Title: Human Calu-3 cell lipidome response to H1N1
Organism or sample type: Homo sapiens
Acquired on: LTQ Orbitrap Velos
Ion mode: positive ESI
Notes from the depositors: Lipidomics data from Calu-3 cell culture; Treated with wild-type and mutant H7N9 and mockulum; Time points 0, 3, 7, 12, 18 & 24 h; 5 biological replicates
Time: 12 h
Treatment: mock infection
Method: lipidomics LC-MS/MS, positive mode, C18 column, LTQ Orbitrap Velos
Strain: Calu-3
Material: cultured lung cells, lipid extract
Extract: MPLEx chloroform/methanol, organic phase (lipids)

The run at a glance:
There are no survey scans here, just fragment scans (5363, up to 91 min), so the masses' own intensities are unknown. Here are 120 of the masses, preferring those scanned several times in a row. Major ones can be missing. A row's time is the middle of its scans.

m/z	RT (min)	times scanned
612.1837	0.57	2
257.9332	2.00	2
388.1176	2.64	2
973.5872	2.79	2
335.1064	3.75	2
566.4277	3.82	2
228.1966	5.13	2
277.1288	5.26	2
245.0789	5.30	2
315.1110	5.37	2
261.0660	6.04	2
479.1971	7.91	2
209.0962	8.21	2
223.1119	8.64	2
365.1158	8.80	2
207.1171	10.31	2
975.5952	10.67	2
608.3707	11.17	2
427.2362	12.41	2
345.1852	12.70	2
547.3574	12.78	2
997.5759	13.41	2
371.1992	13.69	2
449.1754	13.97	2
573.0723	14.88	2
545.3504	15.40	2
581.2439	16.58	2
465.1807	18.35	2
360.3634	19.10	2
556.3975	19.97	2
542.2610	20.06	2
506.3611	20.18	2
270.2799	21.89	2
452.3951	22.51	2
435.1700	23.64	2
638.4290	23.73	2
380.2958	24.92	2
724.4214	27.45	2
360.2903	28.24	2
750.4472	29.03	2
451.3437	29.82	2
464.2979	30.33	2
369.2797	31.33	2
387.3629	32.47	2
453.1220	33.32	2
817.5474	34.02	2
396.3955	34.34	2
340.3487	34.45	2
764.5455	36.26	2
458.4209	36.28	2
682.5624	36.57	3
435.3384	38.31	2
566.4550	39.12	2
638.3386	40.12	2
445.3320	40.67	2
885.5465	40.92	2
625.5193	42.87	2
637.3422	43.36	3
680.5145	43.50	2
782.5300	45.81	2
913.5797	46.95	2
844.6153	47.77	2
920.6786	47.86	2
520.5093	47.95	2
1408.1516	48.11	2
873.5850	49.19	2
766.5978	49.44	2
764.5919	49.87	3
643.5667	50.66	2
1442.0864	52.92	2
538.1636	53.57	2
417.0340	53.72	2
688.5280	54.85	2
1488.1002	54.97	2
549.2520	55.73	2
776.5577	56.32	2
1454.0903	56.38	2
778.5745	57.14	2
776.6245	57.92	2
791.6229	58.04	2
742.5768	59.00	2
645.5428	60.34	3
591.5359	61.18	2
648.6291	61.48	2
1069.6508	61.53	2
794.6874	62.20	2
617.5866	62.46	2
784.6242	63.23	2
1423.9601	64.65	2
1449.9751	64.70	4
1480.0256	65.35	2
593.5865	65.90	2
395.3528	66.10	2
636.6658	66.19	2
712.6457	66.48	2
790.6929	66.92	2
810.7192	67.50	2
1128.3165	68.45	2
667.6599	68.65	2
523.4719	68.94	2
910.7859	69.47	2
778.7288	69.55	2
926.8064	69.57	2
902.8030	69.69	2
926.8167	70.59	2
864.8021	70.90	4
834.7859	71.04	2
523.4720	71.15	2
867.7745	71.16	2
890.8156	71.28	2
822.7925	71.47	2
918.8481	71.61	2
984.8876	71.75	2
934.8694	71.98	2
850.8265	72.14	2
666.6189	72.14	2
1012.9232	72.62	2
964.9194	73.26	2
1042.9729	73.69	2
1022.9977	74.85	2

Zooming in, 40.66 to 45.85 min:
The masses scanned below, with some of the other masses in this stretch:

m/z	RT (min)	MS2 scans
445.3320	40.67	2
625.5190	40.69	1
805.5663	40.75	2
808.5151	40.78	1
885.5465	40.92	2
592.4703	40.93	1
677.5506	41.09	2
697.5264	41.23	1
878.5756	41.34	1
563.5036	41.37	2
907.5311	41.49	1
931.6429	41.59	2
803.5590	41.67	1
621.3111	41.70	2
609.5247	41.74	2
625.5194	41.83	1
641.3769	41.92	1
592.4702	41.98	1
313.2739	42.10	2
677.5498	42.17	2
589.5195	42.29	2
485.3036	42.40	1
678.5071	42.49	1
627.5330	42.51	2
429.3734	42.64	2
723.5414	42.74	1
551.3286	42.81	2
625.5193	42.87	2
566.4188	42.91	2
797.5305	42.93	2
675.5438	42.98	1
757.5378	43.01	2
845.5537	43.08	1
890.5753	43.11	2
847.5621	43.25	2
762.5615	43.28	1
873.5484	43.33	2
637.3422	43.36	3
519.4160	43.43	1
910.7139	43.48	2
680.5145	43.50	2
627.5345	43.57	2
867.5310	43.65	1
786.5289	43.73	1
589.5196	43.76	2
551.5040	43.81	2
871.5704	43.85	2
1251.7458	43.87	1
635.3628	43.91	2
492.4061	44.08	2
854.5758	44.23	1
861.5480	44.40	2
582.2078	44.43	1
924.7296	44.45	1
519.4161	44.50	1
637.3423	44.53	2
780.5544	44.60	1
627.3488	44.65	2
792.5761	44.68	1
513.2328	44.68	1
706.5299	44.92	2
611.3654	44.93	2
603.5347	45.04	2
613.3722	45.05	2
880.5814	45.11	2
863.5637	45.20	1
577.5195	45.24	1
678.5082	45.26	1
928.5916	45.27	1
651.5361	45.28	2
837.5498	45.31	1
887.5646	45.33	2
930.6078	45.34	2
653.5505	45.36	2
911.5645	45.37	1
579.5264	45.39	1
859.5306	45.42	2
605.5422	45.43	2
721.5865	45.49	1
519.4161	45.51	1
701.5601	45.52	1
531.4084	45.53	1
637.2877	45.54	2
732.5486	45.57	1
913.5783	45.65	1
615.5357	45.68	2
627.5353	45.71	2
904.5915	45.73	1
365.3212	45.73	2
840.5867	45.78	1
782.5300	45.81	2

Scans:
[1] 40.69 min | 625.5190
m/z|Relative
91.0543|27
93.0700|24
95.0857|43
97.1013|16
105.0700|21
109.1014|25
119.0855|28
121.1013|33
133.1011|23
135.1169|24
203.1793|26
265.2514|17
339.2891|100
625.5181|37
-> Likely formula C41H70O5 ([M+H-H2O]+, ion C41H69O4+). Class: Glycerolipids.
Peak formulas, by exact mass: 91.0543 C7H7+ | 93.0700 C7H9+ | 95.0857 C7H11+ | 97.1013 C7H13+ | 105.0700 C8H9+ | 109.1014 C8H13+ | 119.0855 C9H11+ | 121.1013 C9H13+ | 133.1011 C10H13+ | 135.1169 C10H15+ | 203.1793 C15H23+ | 265.2514 C18H33O+ | 339.2891 C21H39O3+ | 625.5181 C41H69O4+ precursor

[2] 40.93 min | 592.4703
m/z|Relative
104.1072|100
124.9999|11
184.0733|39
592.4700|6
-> [M+H]+ of LPC O-24:1, C32H66NO6P.
Peak formulas, by exact mass: 104.1072 C5H14NO+ | 124.9999 C2H6O4P+ | 184.0733 C5H15NO4P+ | 592.4700 C32H67NO6P+ precursor

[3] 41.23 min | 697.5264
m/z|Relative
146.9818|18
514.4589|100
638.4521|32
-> [M+Na]+ of SM 32:1;O2, C37H75N2O6P.
Peak formulas, by exact mass: 146.9818 C2H5NaO4P+ | 514.4589 C32H61NNaO2+ | 638.4521 C34H66NNaO6P+ (loss of C3H9N)

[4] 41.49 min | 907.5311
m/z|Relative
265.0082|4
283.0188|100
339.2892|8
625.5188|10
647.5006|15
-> Likely formula C47H81O13P ([M+Na]+, ion C47H81NaO13P+). Class: Glycerophospholipids.
Peak formulas, by exact mass: 265.0082 C6H11NaO8P+ | 283.0188 C6H13NaO9P+ | 339.2892 C21H39O3+

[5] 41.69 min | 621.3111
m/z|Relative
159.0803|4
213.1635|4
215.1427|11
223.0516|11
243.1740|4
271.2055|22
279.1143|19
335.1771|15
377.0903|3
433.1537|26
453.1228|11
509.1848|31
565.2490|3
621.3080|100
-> Likely formula C33H50O7P2 ([M+H]+, ion C33H51O7P2+). Class: Benzene and substituted derivatives.
Peak formulas, by exact mass: 159.0803 C11H11O+ | 213.1635 C16H21+ | 215.1427 C15H19O+ | 223.0516 C11H12O3P+ | 243.1740 C17H23O+ | 271.2055 C19H27O+ | 279.1143 C15H20O3P+ | 335.1771 C19H28O3P+ | 377.0903 C15H23O7P2+ | 433.1537 C19H31O7P2+ | 453.1228 C21H27O7P2+ | 509.1848 C25H35O7P2+ | 565.2490 C29H43O7P2+ (loss of C4H8) | 621.3080 C33H51O7P2+ precursor

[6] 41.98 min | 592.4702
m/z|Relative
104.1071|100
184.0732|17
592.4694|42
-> [M+H]+ of LPC O-24:1, C32H66NO6P.
Peak formulas, by exact mass: 104.1071 C5H14NO+ | 184.0732 C5H15NO4P+ | 592.4694 C32H67NO6P+ precursor

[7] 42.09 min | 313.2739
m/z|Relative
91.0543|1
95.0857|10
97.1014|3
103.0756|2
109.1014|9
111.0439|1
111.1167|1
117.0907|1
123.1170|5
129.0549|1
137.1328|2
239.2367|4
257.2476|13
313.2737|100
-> Composition C19H37O3+; not identified further. Class: Glycerolipids.
Peak formulas, by exact mass: 91.0543 C7H7+ | 95.0857 C7H11+ | 97.1014 C7H13+ | 103.0756 C5H11O2+ | 109.1014 C8H13+ | 111.0439 C6H7O2+ | 111.1167 C8H15+ | 117.0907 C6H13O2+ | 123.1170 C9H15+ | 129.0549 C6H9O3+ | 137.1328 C10H17+ | 239.2367 C16H31O+ (loss of C3H6O2) | 257.2476 C16H33O2+ (loss of C3H4O) | 313.2737 C19H37O3+ precursor

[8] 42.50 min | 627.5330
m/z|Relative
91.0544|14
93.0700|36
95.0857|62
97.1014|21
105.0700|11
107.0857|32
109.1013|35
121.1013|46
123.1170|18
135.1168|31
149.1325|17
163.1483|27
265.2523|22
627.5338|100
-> Likely formula C41H72O5 ([M+H-H2O]+, ion C41H71O4+). Class: Glycerolipids.
Peak formulas, by exact mass: 91.0544 C7H7+ | 93.0700 C7H9+ | 95.0857 C7H11+ | 97.1014 C7H13+ | 105.0700 C8H9+ | 107.0857 C8H11+ | 109.1013 C8H13+ | 121.1013 C9H13+ | 123.1170 C9H15+ | 135.1168 C10H15+ | 149.1325 C11H17+ | 163.1483 C12H19+ | 265.2523 C18H33O+ | 627.5338 C41H71O4+ precursor

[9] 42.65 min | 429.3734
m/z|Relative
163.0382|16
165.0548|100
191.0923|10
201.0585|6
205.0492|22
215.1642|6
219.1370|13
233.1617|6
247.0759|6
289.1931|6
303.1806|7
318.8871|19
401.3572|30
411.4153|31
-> Tentative composition C29H49O2+. This scan alone may not settle the call. Much of the strong signal is not assigned to this ion.

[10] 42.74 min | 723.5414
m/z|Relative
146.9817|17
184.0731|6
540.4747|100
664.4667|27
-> [M+Na]+ of SM 34:2;O2, C39H77N2O6P.
Peak formulas, by exact mass: 146.9817 C2H5NaO4P+ | 540.4747 C34H63NNaO2+ | 664.4667 C36H68NNaO6P+ (loss of C3H9N)

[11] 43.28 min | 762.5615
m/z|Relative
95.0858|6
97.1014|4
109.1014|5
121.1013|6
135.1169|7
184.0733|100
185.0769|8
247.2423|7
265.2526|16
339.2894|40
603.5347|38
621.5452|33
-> Composition C41H81NO9P+; not identified further. Class: Glycerophospholipids.
Peak formulas, by exact mass: 95.0858 C7H11+ | 97.1014 C7H13+ | 109.1014 C8H13+ | 121.1013 C9H13+ | 135.1169 C10H15+ | 184.0733 C5H15NO4P+ | 247.2423 C18H31+ | 265.2526 C18H33O+ | 339.2894 C21H39O3+ | 603.5347 C39H71O4+ | 621.5452 C39H73O5+

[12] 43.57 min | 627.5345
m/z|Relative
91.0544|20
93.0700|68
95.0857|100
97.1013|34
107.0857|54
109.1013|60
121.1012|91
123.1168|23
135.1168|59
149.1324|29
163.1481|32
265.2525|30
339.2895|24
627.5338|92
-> Likely formula C41H72O5 ([M+H-H2O]+, ion C41H71O4+). Class: Glycerolipids.
Peak formulas, by exact mass: 91.0544 C7H7+ | 93.0700 C7H9+ | 95.0857 C7H11+ | 97.1013 C7H13+ | 107.0857 C8H11+ | 109.1013 C8H13+ | 121.1012 C9H13+ | 123.1168 C9H15+ | 135.1168 C10H15+ | 149.1324 C11H17+ | 163.1481 C12H19+ | 265.2525 C18H33O+ | 339.2895 C21H39O3+ | 627.5338 C41H71O4+ precursor

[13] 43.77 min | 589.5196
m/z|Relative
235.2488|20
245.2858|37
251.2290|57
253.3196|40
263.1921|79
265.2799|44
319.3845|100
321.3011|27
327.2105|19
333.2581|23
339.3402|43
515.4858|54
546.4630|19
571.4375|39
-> Composition C38H69O4+; not identified further. This scan alone may not settle the call.

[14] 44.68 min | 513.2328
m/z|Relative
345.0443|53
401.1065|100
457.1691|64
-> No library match. Ranked ion formulas (unconfirmed): C25H37O11+, score 0.67. The first would be C25H36O11 as [M+H]+. Under C25H37O11+: assigned product ions: 457.1691 C21H29O11+, 401.1065 C17H21O11+, 345.0443 C13H13O11+. Precursor loses C4H8 to 457.1691.

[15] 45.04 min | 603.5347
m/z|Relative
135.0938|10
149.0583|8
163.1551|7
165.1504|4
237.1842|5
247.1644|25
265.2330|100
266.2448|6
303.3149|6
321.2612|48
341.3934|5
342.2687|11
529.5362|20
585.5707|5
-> Tentative composition C39H71O4+.

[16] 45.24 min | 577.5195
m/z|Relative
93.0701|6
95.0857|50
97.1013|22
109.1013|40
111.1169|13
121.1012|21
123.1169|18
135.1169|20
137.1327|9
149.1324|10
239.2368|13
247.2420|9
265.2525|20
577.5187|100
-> Composition C37H69O4+; not identified further. Class: Glycerolipids.
Peak formulas, by exact mass: 93.0701 C7H9+ | 95.0857 C7H11+ | 97.1013 C7H13+ | 109.1013 C8H13+ | 111.1169 C8H15+ | 121.1012 C9H13+ | 123.1169 C9H15+ | 135.1169 C10H15+ | 137.1327 C10H17+ | 149.1324 C11H17+ | 239.2368 C16H31O+ | 247.2420 C18H31+ | 265.2525 C18H33O+ | 577.5187 C37H69O4+ precursor

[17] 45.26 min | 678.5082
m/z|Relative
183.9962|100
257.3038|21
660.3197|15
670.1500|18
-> Tentative composition C36H73NO8P+. This scan alone may not settle the call.

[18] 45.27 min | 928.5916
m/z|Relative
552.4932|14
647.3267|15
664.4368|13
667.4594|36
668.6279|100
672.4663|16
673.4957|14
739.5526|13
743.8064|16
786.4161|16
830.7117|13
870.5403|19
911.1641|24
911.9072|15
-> Tentative composition C49H87NO13P+.
Peak formulas, by exact mass: 667.4594 C37H66NO7P+• | 672.4663 C36H66NO10+ | 673.4957 C41H70O5P+ | 739.5526 C46H75O7+ | 786.4161 C39H65NO13P+

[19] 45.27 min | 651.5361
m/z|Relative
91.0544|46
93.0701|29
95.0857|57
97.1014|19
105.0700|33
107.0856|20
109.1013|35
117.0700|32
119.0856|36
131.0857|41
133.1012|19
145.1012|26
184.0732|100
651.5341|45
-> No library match. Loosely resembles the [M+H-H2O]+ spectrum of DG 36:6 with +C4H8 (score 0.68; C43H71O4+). Ranked ion formulas (unconfirmed): C43H71O4+, score 0.79. The first would be C43H70O4 as [M+H]+. Under C43H71O4+: peaks explained: 145.1012 C11H13+, 133.1012 C10H13+, 131.0857 C10H11+, 119.0856 C9H11+, 117.0700 C9H9+, 109.1013 C8H13+, 107.0856 C8H11+, 105.0700 C8H9+, 97.1014 C7H13+, 95.0857 C7H11+, 93.0701 C7H9+, 91.0544 C7H7+.

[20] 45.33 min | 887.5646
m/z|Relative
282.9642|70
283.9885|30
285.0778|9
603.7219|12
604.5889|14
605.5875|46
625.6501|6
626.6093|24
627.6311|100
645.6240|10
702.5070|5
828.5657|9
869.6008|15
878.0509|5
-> Likely formula C45H85O13P ([M+Na]+, ion C45H85NaO13P+). Class: Glycerophospholipids. This scan alone may not settle the call.
Peak formulas, by exact mass: 627.6311 C40H83O4+

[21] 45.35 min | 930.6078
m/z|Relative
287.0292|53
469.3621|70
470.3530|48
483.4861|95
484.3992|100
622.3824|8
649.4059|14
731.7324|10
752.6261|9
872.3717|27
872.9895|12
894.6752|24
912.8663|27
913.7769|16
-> Tentative composition C49H89NO13P+. This scan alone may not settle the call.

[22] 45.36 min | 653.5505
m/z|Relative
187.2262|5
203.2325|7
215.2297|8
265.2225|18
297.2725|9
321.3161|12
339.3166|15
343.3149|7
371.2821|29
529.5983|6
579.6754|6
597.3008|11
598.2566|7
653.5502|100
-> Composition C43H73O4+; not identified further. This scan alone may not settle the call.

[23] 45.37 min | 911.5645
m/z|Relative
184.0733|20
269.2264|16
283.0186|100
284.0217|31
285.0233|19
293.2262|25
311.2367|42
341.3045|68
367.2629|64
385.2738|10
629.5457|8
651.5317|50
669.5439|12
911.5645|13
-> Composition C49H84O13P+; not identified further. Class: Glycerophospholipids. This scan alone may not settle the call.
Peak formulas, by exact mass: 269.2264 C20H29+ | 293.2262 C22H29+ | 311.2367 C22H31O+ | 341.3045 C21H41O3+ | 367.2629 C25H35O2+ | 385.2738 C25H37O3+ | 651.5317 C36H76O7P+ | 911.5645 C49H84O13P+ precursor

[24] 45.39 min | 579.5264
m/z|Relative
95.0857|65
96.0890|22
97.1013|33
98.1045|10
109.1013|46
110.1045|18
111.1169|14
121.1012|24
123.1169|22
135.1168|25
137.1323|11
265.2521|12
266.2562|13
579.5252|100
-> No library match. Formula: undetermined. Small ions: 137.1323 C10H17+, 135.1168 C10H15+, 123.1169 C9H15+, 121.1012 C9H13+, 111.1169 C8H15+, 109.1013 C8H13+, 97.1013 C7H13+, 95.0857 C7H11+.

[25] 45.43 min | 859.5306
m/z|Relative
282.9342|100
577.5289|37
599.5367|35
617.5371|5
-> Tentative composition C43H81NaO13P+. This scan alone may not settle the call. Much of the strong signal is not assigned to this ion.

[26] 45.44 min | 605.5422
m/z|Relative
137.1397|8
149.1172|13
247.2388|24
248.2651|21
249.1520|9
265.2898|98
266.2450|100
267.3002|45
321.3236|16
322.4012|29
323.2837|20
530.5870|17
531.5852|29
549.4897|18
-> Tentative composition C39H71O4+. What was isolated is the M+2 isotope of that ion.

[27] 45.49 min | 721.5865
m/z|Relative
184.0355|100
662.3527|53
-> Tentative composition C39H82N2O7P+. This scan alone may not settle the call.

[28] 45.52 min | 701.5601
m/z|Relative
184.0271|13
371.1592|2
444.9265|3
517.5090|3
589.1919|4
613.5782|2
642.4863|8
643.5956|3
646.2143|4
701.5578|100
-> Tentative composition C39H78N2O6P+. This scan alone may not settle the call.

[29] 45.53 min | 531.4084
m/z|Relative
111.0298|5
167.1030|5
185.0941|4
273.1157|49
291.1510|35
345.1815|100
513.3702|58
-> Tentative composition C30H59O5S+. This scan alone may not settle the call. Much of the strong signal is not assigned to this ion.

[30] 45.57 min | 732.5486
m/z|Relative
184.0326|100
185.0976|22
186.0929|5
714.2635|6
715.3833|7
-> Tentative composition C40H77NO8P+. What was isolated is the M+2 isotope of that ion.

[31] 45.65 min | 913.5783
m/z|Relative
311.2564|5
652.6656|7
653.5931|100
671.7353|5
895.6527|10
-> Tentative composition C49H86O13P+. This ion alone may not settle the call.

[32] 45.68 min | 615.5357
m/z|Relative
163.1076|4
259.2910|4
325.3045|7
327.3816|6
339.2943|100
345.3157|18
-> Tentative composition C40H71O4+. Much of the strong signal is not assigned to this ion.

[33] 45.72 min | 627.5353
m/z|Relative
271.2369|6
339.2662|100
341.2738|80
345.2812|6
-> Composition C41H71O4+; not identified further. This scan alone may not settle the call.

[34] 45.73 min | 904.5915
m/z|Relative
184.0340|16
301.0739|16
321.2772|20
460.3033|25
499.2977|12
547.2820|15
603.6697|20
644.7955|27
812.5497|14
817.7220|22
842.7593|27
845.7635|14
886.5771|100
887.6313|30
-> Tentative composition C45H88NNaO13P+. This ion alone may not settle the call.
Peak formulas, by exact mass: 321.2772 C19H38NaO2+ | 886.5771 C45H86NNaO12P+ (loss of H2O)

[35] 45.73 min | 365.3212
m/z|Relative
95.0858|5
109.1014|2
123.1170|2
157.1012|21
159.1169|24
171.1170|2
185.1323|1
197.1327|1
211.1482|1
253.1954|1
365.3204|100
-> Tentative composition C27H41+.
Peak formulas, by exact mass: 95.0858 C7H11+ | 109.1014 C8H13+ | 123.1170 C9H15+ | 157.1012 C12H13+ | 159.1169 C12H15+ | 171.1170 C13H15+ | 185.1323 C14H17+ | 197.1327 C15H17+ | 211.1482 C16H19+ | 253.1954 C19H25+ | 365.3204 C27H41+ precursor

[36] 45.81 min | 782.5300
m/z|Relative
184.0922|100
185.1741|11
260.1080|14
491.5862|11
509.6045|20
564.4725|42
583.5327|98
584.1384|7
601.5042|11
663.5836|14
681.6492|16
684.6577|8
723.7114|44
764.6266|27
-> Tentative composition C43H77NO9P+. This scan alone may not settle the call. Much of the strong signal is not assigned to this ion.

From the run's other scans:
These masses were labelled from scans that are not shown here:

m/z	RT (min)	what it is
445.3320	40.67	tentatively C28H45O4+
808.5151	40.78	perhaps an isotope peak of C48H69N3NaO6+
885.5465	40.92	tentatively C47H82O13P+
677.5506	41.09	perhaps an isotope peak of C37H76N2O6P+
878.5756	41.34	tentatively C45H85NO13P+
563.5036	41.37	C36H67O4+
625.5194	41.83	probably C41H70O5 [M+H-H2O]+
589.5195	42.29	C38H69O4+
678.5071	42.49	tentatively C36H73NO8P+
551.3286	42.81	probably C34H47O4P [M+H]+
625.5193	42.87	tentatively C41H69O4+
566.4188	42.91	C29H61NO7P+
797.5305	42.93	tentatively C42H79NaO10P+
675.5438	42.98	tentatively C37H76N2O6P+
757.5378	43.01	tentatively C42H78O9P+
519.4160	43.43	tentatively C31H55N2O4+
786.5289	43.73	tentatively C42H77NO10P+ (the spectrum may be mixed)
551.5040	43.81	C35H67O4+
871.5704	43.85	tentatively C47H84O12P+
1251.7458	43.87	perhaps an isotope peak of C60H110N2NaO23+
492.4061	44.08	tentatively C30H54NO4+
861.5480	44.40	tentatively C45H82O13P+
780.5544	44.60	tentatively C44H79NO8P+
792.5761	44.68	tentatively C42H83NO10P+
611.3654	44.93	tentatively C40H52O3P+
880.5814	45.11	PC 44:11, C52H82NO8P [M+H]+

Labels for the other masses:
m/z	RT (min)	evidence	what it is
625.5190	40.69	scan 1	probably C41H70O5 [M+H-H2O]+
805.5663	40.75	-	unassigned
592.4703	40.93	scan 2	LPC O-24:1, C32H66NO6P [M+H]+
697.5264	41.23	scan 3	SM 32:1;O2, C37H75N2O6P [M+Na]+
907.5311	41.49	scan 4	probably C47H81O13P [M+Na]+
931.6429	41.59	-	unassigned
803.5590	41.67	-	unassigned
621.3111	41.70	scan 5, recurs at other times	probably C33H50O7P2 [M+H]+ (perhaps background, or a peak's tail)
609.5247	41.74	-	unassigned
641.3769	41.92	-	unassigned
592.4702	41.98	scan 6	LPC O-24:1, C32H66NO6P [M+H]+
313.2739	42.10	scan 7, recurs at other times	C19H37O3+ (perhaps background, or a peak's tail)
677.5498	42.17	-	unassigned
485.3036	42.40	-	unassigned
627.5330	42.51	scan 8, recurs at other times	probably C41H72O5 [M+H-H2O]+ (perhaps background, or a peak's tail)
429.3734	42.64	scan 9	tentatively C29H49O2+ (the spectrum may be mixed)
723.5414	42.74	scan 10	SM 34:2;O2, C39H77N2O6P [M+Na]+
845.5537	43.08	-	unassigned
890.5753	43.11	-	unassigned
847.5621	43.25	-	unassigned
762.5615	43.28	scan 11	C41H81NO9P+
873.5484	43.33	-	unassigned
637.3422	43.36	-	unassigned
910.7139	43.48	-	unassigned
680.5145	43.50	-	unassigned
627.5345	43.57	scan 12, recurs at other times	probably C41H72O5 [M+H-H2O]+ (perhaps background, or a peak's tail)
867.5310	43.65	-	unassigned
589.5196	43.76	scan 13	probably C38H69O4+
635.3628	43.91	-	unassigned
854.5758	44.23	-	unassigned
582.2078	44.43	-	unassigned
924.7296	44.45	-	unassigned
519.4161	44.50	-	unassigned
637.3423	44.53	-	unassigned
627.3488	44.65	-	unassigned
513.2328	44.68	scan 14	unassigned
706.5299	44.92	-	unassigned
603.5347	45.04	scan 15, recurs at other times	tentatively C39H71O4+ (perhaps background, or a peak's tail)
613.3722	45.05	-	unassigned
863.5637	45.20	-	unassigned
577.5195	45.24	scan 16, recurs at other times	C37H69O4+ (perhaps background, or a peak's tail)
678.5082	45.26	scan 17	tentatively C36H73NO8P+
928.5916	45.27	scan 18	tentatively C49H87NO13P+
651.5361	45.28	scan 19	unassigned
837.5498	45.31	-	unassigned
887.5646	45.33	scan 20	probably C45H85O13P [M+Na]+
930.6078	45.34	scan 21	tentatively C49H89NO13P+
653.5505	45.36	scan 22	probably C43H73O4+
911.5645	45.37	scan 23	probably C49H84O13P+
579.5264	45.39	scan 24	unassigned
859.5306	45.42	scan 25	tentatively C43H81NaO13P+ (the spectrum may be mixed)
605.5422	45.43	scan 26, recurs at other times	perhaps an isotope peak of C39H71O4+ (perhaps background, or a peak's tail)
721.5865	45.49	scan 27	tentatively C39H82N2O7P+
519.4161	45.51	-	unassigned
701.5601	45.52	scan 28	tentatively C39H78N2O6P+
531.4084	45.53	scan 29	tentatively C30H59O5S+ (the spectrum may be mixed)
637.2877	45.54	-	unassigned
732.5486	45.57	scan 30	perhaps an isotope peak of C40H77NO8P+
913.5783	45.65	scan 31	tentatively C49H86O13P+
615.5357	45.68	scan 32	tentatively C40H71O4+ (the spectrum may be mixed)
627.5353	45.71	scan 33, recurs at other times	probably C41H71O4+ (perhaps background, or a peak's tail)
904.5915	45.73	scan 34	tentatively C45H88NNaO13P+
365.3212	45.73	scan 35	tentatively C27H41+
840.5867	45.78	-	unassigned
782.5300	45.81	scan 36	tentatively C43H77NO9P+ (the spectrum may be mixed)